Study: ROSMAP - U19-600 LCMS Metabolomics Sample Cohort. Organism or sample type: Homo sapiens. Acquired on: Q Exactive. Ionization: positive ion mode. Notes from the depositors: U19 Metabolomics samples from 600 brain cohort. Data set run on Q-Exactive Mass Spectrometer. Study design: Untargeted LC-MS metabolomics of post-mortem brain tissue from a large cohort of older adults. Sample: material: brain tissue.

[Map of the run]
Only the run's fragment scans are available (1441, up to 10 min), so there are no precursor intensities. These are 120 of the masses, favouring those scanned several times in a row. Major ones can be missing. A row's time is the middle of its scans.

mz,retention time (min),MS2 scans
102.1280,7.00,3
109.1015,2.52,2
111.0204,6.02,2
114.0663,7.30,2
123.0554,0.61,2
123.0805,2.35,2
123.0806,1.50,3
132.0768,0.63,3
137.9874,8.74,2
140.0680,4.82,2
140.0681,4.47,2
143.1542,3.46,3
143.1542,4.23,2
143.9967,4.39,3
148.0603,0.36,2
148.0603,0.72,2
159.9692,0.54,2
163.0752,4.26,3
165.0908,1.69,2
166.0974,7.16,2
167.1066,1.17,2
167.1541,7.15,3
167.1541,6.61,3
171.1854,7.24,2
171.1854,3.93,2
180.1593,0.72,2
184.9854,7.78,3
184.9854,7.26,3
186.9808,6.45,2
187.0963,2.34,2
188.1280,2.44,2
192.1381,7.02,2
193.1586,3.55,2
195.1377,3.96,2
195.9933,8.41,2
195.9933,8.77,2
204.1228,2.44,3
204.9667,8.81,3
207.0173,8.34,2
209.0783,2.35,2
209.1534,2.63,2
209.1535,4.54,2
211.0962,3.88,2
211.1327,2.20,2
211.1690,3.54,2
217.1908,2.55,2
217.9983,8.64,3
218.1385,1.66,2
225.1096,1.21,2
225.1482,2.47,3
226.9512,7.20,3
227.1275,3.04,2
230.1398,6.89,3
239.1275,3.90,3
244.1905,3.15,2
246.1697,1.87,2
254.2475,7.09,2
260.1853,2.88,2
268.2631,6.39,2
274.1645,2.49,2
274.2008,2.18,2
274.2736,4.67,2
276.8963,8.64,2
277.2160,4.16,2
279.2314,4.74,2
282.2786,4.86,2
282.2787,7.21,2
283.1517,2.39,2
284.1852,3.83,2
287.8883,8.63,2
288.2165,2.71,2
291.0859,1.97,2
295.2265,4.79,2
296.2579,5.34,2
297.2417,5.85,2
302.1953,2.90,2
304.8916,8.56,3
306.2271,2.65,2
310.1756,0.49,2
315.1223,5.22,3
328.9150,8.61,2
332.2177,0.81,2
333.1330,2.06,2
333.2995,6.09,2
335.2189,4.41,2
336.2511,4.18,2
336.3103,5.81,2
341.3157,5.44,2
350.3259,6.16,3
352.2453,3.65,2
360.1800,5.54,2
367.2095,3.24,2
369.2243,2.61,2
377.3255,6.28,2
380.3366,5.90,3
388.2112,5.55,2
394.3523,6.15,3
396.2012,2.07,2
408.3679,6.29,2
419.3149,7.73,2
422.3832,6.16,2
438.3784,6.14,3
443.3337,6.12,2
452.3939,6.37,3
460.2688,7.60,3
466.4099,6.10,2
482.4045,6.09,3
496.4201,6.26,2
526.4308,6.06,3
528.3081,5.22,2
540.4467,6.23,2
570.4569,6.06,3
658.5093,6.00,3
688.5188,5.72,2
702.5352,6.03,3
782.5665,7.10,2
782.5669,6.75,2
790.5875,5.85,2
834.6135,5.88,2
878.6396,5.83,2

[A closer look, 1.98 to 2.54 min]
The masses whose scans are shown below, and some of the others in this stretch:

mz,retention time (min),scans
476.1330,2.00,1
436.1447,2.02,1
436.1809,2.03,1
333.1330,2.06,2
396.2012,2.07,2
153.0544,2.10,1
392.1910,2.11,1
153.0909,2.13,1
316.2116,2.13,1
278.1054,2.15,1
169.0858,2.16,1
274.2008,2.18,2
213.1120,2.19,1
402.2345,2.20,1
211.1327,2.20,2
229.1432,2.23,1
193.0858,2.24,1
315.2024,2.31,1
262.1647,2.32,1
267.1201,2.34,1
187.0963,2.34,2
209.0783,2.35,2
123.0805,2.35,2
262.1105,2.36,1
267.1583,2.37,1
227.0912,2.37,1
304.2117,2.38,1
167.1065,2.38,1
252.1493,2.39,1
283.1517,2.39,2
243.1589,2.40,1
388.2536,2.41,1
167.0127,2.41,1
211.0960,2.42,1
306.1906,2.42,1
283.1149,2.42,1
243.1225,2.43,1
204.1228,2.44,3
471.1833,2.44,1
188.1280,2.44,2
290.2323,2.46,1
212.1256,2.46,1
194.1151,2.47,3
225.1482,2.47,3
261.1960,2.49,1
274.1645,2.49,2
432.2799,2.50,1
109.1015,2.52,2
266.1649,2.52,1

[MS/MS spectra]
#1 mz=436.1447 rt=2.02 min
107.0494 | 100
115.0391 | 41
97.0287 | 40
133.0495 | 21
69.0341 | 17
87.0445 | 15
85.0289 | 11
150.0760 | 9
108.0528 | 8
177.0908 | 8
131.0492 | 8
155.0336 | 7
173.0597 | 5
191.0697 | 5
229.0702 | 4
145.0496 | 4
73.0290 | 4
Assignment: The ion is C17H26NO12+. (p = 0.99).
Peak formulas, by exact mass: 69.0341 C4H5O+; 73.0290 C3H5O2+; 85.0289 C4H5O2+; 87.0445 C4H7O2+; 97.0287 C5H5O2+; 107.0494 C7H7O+; 115.0391 C5H7O3+; 131.0492 C9H7O+; 133.0495 C5H9O4+; 145.0496 C6H9O4+; 150.0760 C5H12NO4+; 155.0336 C7H7O4+; 173.0597 C11H9O2+; 177.0908 C11H13O2+; 191.0697 C11H11O3+; 229.0702 C10H13O6+

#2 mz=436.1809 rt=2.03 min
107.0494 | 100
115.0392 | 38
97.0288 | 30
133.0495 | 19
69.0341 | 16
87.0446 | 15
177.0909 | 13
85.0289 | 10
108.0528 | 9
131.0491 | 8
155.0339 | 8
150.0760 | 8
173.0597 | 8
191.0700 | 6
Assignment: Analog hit: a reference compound | CC(CCc1ccc(O)cc1)OC1OC(COC2OCC(O)(CO)C2O)C(O)C(O)C1O | [M+NH4]+ | delta -42.0470 | -C3H6. (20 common, 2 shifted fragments) Likely C18H26O11, observed as [M+NH4]+. The formula is firmer than the structure.
Peak formulas, by exact mass: 69.0341 C4H5O+; 85.0289 C4H5O2+; 87.0446 C4H7O2+; 97.0288 C5H5O2+; 107.0494 C7H7O+; 115.0392 C5H7O3+; 131.0491 C9H7O+; 133.0495 C5H9O4+; 150.0760 C5H12NO4+; 173.0597 C11H9O2+; 191.0700 C11H11O3+

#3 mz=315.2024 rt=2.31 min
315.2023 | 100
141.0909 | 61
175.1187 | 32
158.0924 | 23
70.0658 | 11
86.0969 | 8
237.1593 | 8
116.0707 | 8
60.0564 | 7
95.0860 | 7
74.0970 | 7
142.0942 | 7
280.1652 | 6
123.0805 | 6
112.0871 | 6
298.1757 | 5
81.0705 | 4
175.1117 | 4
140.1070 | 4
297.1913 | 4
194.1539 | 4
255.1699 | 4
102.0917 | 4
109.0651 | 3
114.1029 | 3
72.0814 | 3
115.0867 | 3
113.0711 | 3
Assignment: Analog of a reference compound (CCCC=CC(=O)NC(CCCNC(=N)N)C(=O)O); mass difference +44.0262, +C2H4O. 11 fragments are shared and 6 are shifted. That gives C14H26N4O4 ([M+H]+). The link is tentative.
Peak formulas, by exact mass: 70.0658 C4H8N+; 72.0814 C4H10N+; 86.0969 C5H12N+; 112.0871 C5H10N3+; 113.0711 C5H9N2O+; 114.1029 C5H12N3+; 115.0867 C5H11N2O+; 116.0707 C5H10NO2+; 123.0805 C8H11O+; 141.0909 C8H13O2+; 158.0924 C6H12N3O2+; 175.1187 C6H15N4O2+; 237.1593 C13H21N2O2+ (loss of CH6N2O2); 255.1699 C13H23N2O3+ (loss of CH4N2O); 298.1757 C14H24N3O4+ (loss of NH3); 315.2023 C14H27N4O4+ (precursor)

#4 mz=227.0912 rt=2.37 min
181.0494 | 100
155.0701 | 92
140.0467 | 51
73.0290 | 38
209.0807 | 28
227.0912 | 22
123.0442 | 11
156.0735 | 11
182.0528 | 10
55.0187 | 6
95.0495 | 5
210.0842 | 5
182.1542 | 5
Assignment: Likely COc1cc(C(=O)CCO)cc(OC)c1O (C11H14O5, [M+H]+). (p = 0.73).
Ranked candidates for C11H14O5 [M+H]+: COc1cc(C(=O)CCO)cc(OC)c1O, p=0.73; none of these, p=0.27
Peak formulas, by exact mass: 55.0187 C3H3O+; 73.0290 C3H5O2+; 95.0495 C6H7O+; 123.0442 C7H7O2+; 140.0467 C7H8O3+•; 155.0701 C8H11O3+ (piece *c1cc(OC)c(O)c(OC)c1); 181.0494 C9H9O4+ (loss of C2H6O); 209.0807 C11H13O4+ (loss of H2O); 227.0912 C11H15O5+ (precursor)

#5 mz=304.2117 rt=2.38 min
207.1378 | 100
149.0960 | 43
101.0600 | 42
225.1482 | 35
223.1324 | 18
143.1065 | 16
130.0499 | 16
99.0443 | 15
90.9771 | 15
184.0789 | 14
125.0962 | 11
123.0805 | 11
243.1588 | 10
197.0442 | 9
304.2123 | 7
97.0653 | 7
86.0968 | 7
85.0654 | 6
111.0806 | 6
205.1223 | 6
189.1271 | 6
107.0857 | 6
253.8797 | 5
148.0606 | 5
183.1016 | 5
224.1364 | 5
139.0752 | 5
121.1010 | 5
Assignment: Tentative composition C15H30NO5+. (p = 0.52).
Peak formulas, by exact mass: 85.0654 C5H9O+; 86.0968 C5H12N+; 97.0653 C6H9O+; 99.0443 C5H7O2+; 101.0600 C5H9O2+; 107.0857 C8H11+; 111.0806 C7H11O+; 121.1010 C9H13+; 123.0805 C8H11O+; 125.0962 C8H13O+; 130.0499 C5H8NO3+; 139.0752 C8H11O2+; 143.1065 C8H15O2+; 148.0606 C5H10NO4+; 149.0960 C10H13O+; 189.1271 C13H17O+; 205.1223 C13H17O2+; 207.1378 C13H19O2+; 223.1324 C13H19O3+; 225.1482 C13H21O3+; 243.1588 C13H23O4+ (loss of C2H7NO); 304.2123 C15H30NO5+ (precursor)

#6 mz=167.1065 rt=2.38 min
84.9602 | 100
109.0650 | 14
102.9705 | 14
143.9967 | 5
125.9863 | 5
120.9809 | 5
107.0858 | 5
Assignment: Ion C10H15O2+, likely [M+H]+ of C10H14O2; structure open. Much of the strong signal is not assigned to this ion.

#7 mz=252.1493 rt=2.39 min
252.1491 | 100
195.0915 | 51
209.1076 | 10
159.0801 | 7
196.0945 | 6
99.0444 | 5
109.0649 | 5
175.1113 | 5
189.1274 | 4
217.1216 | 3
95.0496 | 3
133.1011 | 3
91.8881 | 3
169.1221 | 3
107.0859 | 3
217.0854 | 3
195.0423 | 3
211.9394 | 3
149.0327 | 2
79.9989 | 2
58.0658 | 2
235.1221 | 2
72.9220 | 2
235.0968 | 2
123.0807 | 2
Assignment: [M+H]+ of C16H17N3; a weak lead is N-demethylmirtazapine, c1ccc2c(c1)Cc1cccnc1N1CCNCC21 or something close to it. (p = 0.51).
Ranked candidates for C16H17N3 [M+H]+: N-demethylmirtazapine, c1ccc2c(c1)Cc1cccnc1N1CCNCC21, p=0.19; CN1CCN2c3ncccc3-c3ccccc3C2C1, p=0.07; Cc1cc2c3ccccc3nc-2c2n1C(C)NCC2, p=0.05; none of these, p=0.69
Peak formulas, by exact mass: 58.0658 C3H8N+; 107.0859 C8H11+; 133.1011 C10H13+; 159.0801 C9H9N3+•; 195.0915 C13H11N2+ (loss of C3H7N); 209.1076 C14H13N2+ (loss of C2H5N); 252.1491 C16H18N3+ (precursor)

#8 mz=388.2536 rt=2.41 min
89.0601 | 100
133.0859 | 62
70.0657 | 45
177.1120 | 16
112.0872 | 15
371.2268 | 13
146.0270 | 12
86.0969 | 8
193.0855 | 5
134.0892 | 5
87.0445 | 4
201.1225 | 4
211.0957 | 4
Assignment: The ion is C16H38NO9+. (p = 0.99).
Peak formulas, by exact mass: 87.0445 C4H7O2+; 89.0601 C4H9O2+; 133.0859 C6H13O3+; 177.1120 C8H17O4+; 193.0855 C11H13O3+; 211.0957 C11H15O4+; 371.2268 C16H35O9+ (loss of NH3)

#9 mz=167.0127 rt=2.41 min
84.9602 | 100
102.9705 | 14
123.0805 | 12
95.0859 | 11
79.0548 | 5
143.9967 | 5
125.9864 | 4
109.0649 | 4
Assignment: Probably not a sample metabolite as such: calcium adduct ion, CaC5H7N2O2+. A better scan would help confirm this. (p = 0.87)

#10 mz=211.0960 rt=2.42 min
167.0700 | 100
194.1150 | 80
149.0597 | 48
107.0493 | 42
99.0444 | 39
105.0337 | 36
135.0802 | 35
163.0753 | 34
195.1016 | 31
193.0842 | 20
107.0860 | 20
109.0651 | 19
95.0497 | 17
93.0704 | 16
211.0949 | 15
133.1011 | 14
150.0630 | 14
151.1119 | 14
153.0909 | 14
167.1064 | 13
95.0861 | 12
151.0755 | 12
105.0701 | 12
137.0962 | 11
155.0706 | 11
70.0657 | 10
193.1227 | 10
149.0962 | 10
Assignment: Mass differences fit CO2 to 167.1064, C2H4O2 to 151.0755, C2H2O3 to 137.0962. Fragments with one fitting formula: 155.0706 C8H11O3+, 151.1119 C10H15O+, 151.0755 C9H11O2+, 149.0962 C10H13O+, 137.0962 C9H13O+, 135.0802 C9H11O+, 133.1011 C10H13+, 109.0651 C7H9O+, 107.0860 C8H11+, 107.0493 C7H7O+, 105.0701 C8H9+, 99.0444 C5H7O2+, 95.0497 C6H7O+, 93.0704 C7H9+. No confident formula. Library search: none.

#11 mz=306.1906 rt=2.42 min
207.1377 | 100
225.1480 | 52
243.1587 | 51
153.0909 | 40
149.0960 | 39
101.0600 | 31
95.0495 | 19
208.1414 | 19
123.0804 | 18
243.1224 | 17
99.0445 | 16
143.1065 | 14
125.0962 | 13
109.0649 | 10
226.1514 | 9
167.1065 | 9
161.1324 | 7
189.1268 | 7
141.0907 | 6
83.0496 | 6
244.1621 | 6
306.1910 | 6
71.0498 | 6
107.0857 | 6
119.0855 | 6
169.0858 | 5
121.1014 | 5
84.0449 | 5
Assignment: Ion C14H28NO6+, likely [M+NH4]+ of C14H24O6; structure open. (p = 0.89).
Peak formulas, by exact mass: 71.0498 C4H7O+; 83.0496 C5H7O+; 95.0495 C6H7O+; 99.0445 C5H7O2+; 101.0600 C5H9O2+; 107.0857 C8H11+; 109.0649 C7H9O+; 119.0855 C9H11+; 121.1014 C9H13+; 123.0804 C8H11O+; 125.0962 C8H13O+; 141.0907 C8H13O2+; 143.1065 C8H15O2+; 149.0960 C10H13O+; 153.0909 C9H13O2+; 161.1324 C12H17+; 167.1065 C10H15O2+; 189.1268 C13H17O+; 207.1377 C13H19O2+; 225.1480 C13H21O3+; 243.1224 C12H19O5+; 243.1587 C13H23O4+ (loss of CH5NO2); 306.1910 C14H28NO6+ (precursor)

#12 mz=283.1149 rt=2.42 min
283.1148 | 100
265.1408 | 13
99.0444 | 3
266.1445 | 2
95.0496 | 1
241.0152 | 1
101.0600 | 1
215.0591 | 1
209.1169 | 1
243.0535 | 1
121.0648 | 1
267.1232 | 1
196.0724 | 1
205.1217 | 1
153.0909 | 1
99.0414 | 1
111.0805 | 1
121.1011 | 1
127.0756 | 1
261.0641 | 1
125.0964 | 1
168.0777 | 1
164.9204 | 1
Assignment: The ion is C12H20NaO6+. This ion alone may not settle the call.

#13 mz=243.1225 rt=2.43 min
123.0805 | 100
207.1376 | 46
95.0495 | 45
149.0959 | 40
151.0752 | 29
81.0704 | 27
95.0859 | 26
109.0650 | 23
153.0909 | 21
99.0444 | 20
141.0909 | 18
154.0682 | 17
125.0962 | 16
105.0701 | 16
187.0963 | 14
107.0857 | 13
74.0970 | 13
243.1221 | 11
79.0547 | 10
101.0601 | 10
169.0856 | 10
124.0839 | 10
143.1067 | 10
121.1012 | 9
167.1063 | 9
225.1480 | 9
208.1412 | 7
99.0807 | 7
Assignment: Ion C12H19O5+, likely [M+H]+ of C12H18O5; structure open. (p = 0.86).
Peak formulas, by exact mass: 79.0547 C6H7+; 81.0704 C6H9+; 95.0495 C6H7O+; 95.0859 C7H11+; 99.0444 C5H7O2+; 99.0807 C6H11O+; 101.0601 C5H9O2+; 105.0701 C8H9+; 107.0857 C8H11+; 109.0650 C7H9O+; 121.1012 C9H13+; 123.0805 C8H11O+; 125.0962 C8H13O+; 141.0909 C8H13O2+; 143.1067 C8H15O2+; 149.0959 C10H13O+ (loss of C2H6O4); 151.0752 C9H11O2+ (loss of C3H8O3); 153.0909 C9H13O2+ (loss of C3H6O3); 167.1063 C10H15O2+ (loss of C2H4O3); 169.0856 C9H13O3+ (loss of C3H6O2); 187.0963 C9H15O4+ (loss of C3H4O); 243.1221 C12H19O5+ (precursor)

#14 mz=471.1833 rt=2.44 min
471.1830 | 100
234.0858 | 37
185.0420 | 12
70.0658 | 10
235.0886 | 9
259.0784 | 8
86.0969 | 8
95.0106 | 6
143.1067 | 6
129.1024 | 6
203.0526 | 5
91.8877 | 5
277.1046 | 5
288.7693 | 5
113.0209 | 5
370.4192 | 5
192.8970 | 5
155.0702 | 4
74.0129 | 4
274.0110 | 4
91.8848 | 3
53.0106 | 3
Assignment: Fragments with one fitting formula: 155.0702 C8H11O3+, 143.1067 C8H15O2+, 129.1024 C6H13N2O+, 86.0969 C5H12N+. Often a marker: 86.0969 (leucine or isoleucine immonium); isomers are possible. No confident formula. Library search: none.

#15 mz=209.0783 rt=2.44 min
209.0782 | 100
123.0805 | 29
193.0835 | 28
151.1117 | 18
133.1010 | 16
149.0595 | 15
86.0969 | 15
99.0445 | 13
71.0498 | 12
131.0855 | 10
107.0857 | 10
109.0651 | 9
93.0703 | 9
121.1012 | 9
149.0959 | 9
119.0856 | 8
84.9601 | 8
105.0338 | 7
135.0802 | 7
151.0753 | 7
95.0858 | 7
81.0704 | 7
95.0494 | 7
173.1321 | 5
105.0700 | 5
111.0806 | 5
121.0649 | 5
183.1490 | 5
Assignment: Fragments with one fitting formula: 123.0805 C8H11O+, 111.0806 C7H11O+, 109.0651 C7H9O+, 107.0857 C8H11+, 99.0445 C5H7O2+, 95.0858 C7H11+, 95.0494 C6H7O+, 93.0703 C7H9+, 81.0704 C6H9+. No confident formula. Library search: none.

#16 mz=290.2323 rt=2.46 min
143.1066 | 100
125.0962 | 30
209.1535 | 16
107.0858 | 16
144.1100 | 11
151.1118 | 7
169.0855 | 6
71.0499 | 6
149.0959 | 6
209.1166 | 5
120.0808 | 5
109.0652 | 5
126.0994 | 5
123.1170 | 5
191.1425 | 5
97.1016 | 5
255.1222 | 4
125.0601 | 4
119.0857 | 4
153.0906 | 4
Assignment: Ion C15H32NO4+, likely [M+NH4]+ of C15H28O4; structure open. (p = 0.83).
Ranked candidates for C15H28O4 [M+NH4]+: 5-hydroxyepicyclonerodiol oxide, CC1C(C2(C)CCC(C(C)(C)O)O2)C(O)CC1(C)O, p=0.07; Neroplofurol, C=CC(C)(O)CCC(O)C1(C)CCC(C(C)(C)O)O1, p=0.03; none of these, p=0.90
Peak formulas, by exact mass: 71.0499 C4H7O+; 97.1016 C7H13+; 107.0858 C8H11+; 109.0652 C7H9O+; 119.0857 C9H11+; 123.1170 C9H15+; 125.0601 C7H9O2+; 125.0962 C8H13O+; 143.1066 C8H15O2+; 149.0959 C10H13O+; 151.1118 C10H15O+; 153.0906 C9H13O2+; 191.1425 C13H19O+; 209.1535 C13H21O2+

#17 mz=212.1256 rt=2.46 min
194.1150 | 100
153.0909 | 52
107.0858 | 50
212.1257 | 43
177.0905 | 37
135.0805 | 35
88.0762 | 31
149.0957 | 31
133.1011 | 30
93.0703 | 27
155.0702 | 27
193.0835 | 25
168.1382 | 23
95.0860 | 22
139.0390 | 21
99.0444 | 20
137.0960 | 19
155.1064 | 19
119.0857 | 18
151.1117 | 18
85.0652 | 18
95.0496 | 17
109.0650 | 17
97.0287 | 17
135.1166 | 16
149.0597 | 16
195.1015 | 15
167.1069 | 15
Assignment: Mass differences fit H2O to 194.1150. Fragments with one fitting formula: 88.0762 C4H10NO+, 85.0652 C5H9O+. Tentative formulas, best first: C9H19NNaO3+ 0.12. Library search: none.

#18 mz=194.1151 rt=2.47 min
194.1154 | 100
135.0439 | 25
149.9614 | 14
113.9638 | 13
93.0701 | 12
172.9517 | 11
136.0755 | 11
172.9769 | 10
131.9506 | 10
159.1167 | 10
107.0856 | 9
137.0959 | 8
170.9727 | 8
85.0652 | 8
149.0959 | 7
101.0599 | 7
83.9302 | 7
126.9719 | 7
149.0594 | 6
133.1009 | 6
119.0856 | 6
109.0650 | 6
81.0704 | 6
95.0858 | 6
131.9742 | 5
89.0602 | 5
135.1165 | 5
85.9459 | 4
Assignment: Fragments with one fitting formula: 136.0755 C8H10NO+, 101.0599 C5H9O2+, 95.0858 C7H11+, 89.0602 C4H9O2+, 85.0652 C5H9O+, 81.0704 C6H9+. Often a marker: 136.0755 (tyrosine immonium), 89.0602 (polyethylene glycol unit); isomers are possible. No confident formula. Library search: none.

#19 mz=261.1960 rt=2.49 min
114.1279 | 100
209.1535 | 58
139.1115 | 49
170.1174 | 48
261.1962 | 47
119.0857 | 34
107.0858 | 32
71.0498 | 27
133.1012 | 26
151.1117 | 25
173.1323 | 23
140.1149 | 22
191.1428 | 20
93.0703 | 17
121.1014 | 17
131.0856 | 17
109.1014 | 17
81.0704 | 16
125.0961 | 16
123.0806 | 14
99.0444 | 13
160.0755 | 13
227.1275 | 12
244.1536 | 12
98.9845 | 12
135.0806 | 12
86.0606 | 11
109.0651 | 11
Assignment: Tentatively Ropinirole, CCCN(CCC)CCc1cccc2c1CC(=O)N2 (C16H24N2O, [M+H]+). (p = 0.56).
Ranked candidates for C16H24N2O [M+H]+: Ropinirole, CCCN(CCC)CCc1cccc2c1CC(=O)N2, p=0.56; none of these, p=0.44
Peak formulas, by exact mass: 71.0498 C4H7O+; 81.0704 C6H9+; 86.0606 C4H8NO+; 93.0703 C7H9+; 107.0858 C8H11+; 109.0651 C7H9O+; 109.1014 C8H13+; 114.1279 C7H16N+; 119.0857 C9H11+; 121.1014 C9H13+; 123.0806 C8H11O+; 125.0961 C8H13O+; 131.0856 C10H11+; 133.1012 C10H13+; 135.0806 C9H11O+; 139.1115 C9H15O+; 151.1117 C10H15O+; 160.0755 C10H10NO+; 173.1323 C13H17+ (loss of C3H8N2O); 191.1428 C13H19O+ (loss of C3H6N2); 261.1962 C16H25N2O+ (precursor)

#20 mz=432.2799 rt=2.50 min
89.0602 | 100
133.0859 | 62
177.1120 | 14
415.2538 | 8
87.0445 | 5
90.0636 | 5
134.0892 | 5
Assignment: Likely Nonaethylene glycol, OCCOCCOCCOCCOCCOCCOCCOCCOCCO (C18H38O10, [M+NH4]+). (p = 0.88).
Ranked candidates for C18H38O10 [M+NH4]+: Nonaethylene glycol, OCCOCCOCCOCCOCCOCCOCCOCCOCCO, p=0.88; none of these, p=0.12
Peak formulas, by exact mass: 87.0445 C4H7O2+; 89.0602 C4H9O2+ (piece *CCOCCO); 133.0859 C6H13O3+ (piece *CCOCCOCCO); 177.1120 C8H17O4+ (piece *CCOCCOCCOCCO); 415.2538 C18H39O10+ (loss of NH3)

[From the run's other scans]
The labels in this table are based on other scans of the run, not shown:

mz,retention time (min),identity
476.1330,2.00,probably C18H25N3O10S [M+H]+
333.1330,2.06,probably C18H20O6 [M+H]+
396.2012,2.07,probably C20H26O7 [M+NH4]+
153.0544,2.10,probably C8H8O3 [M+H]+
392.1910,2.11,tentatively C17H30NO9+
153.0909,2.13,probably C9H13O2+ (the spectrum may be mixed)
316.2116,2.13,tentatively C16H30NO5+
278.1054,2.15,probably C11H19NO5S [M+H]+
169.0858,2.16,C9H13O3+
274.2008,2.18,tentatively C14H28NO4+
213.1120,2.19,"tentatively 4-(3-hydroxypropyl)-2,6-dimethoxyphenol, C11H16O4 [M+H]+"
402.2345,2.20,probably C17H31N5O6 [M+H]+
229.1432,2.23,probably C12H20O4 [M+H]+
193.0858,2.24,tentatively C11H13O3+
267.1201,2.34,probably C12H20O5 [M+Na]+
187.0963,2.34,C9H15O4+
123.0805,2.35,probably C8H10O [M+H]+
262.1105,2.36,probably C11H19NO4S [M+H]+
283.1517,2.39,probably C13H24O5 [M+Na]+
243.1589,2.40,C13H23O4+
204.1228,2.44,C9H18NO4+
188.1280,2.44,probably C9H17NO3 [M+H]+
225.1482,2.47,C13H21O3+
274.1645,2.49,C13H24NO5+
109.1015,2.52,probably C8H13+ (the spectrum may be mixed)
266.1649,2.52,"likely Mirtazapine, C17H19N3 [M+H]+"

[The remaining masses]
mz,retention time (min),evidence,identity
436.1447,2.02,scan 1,C17H26NO12+
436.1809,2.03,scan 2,probably C18H26O11 [M+NH4]+
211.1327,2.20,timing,probably [M+H-H2O]+ of the molecule that gives 229.1432 (C12H20O4)
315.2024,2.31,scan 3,probably C14H26N4O4 [M+H]+
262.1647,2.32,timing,probably [M+NH4]+ of the molecule that gives 267.1201 (C12H20O5)
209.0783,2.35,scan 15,unknown
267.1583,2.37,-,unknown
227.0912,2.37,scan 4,"likely COc1cc(C(=O)CCO)cc(OC)c1O, C11H14O5 [M+H]+"
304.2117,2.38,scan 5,tentatively C15H30NO5+
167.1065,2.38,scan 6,probably C10H14O2 [M+H]+ (the spectrum may be mixed)
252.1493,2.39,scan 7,"tentatively N-demethylmirtazapine or an isomer, C16H17N3 [M+H]+"
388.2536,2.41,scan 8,C16H38NO9+
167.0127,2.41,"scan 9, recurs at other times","probably a calcium adduct ion (perhaps background, or a peak's tail)"
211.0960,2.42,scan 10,unknown
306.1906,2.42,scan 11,probably C14H24O6 [M+NH4]+
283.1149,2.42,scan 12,probably C12H20NaO6+
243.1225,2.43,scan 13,probably C12H18O5 [M+H]+
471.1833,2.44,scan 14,unknown
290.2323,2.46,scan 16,probably C15H28O4 [M+NH4]+
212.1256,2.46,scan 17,unknown
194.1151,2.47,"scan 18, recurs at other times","unknown (perhaps background, or a peak's tail)"
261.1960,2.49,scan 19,"tentatively Ropinirole, C16H24N2O [M+H]+"
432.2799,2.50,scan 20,"likely Nonaethylene glycol, C18H38O10 [M+NH4]+, usually a lab contaminant"

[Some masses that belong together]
- At 2.23 min, 2 masses probably come from one molecule, C12H20O4: 229.1432 [M+H]+ and 211.1327 [M+H-H2O]+.
- At 2.34 min, 2 masses probably come from one molecule, C12H20O5: 267.1201 [M+Na]+ and 262.1647 [M+NH4]+.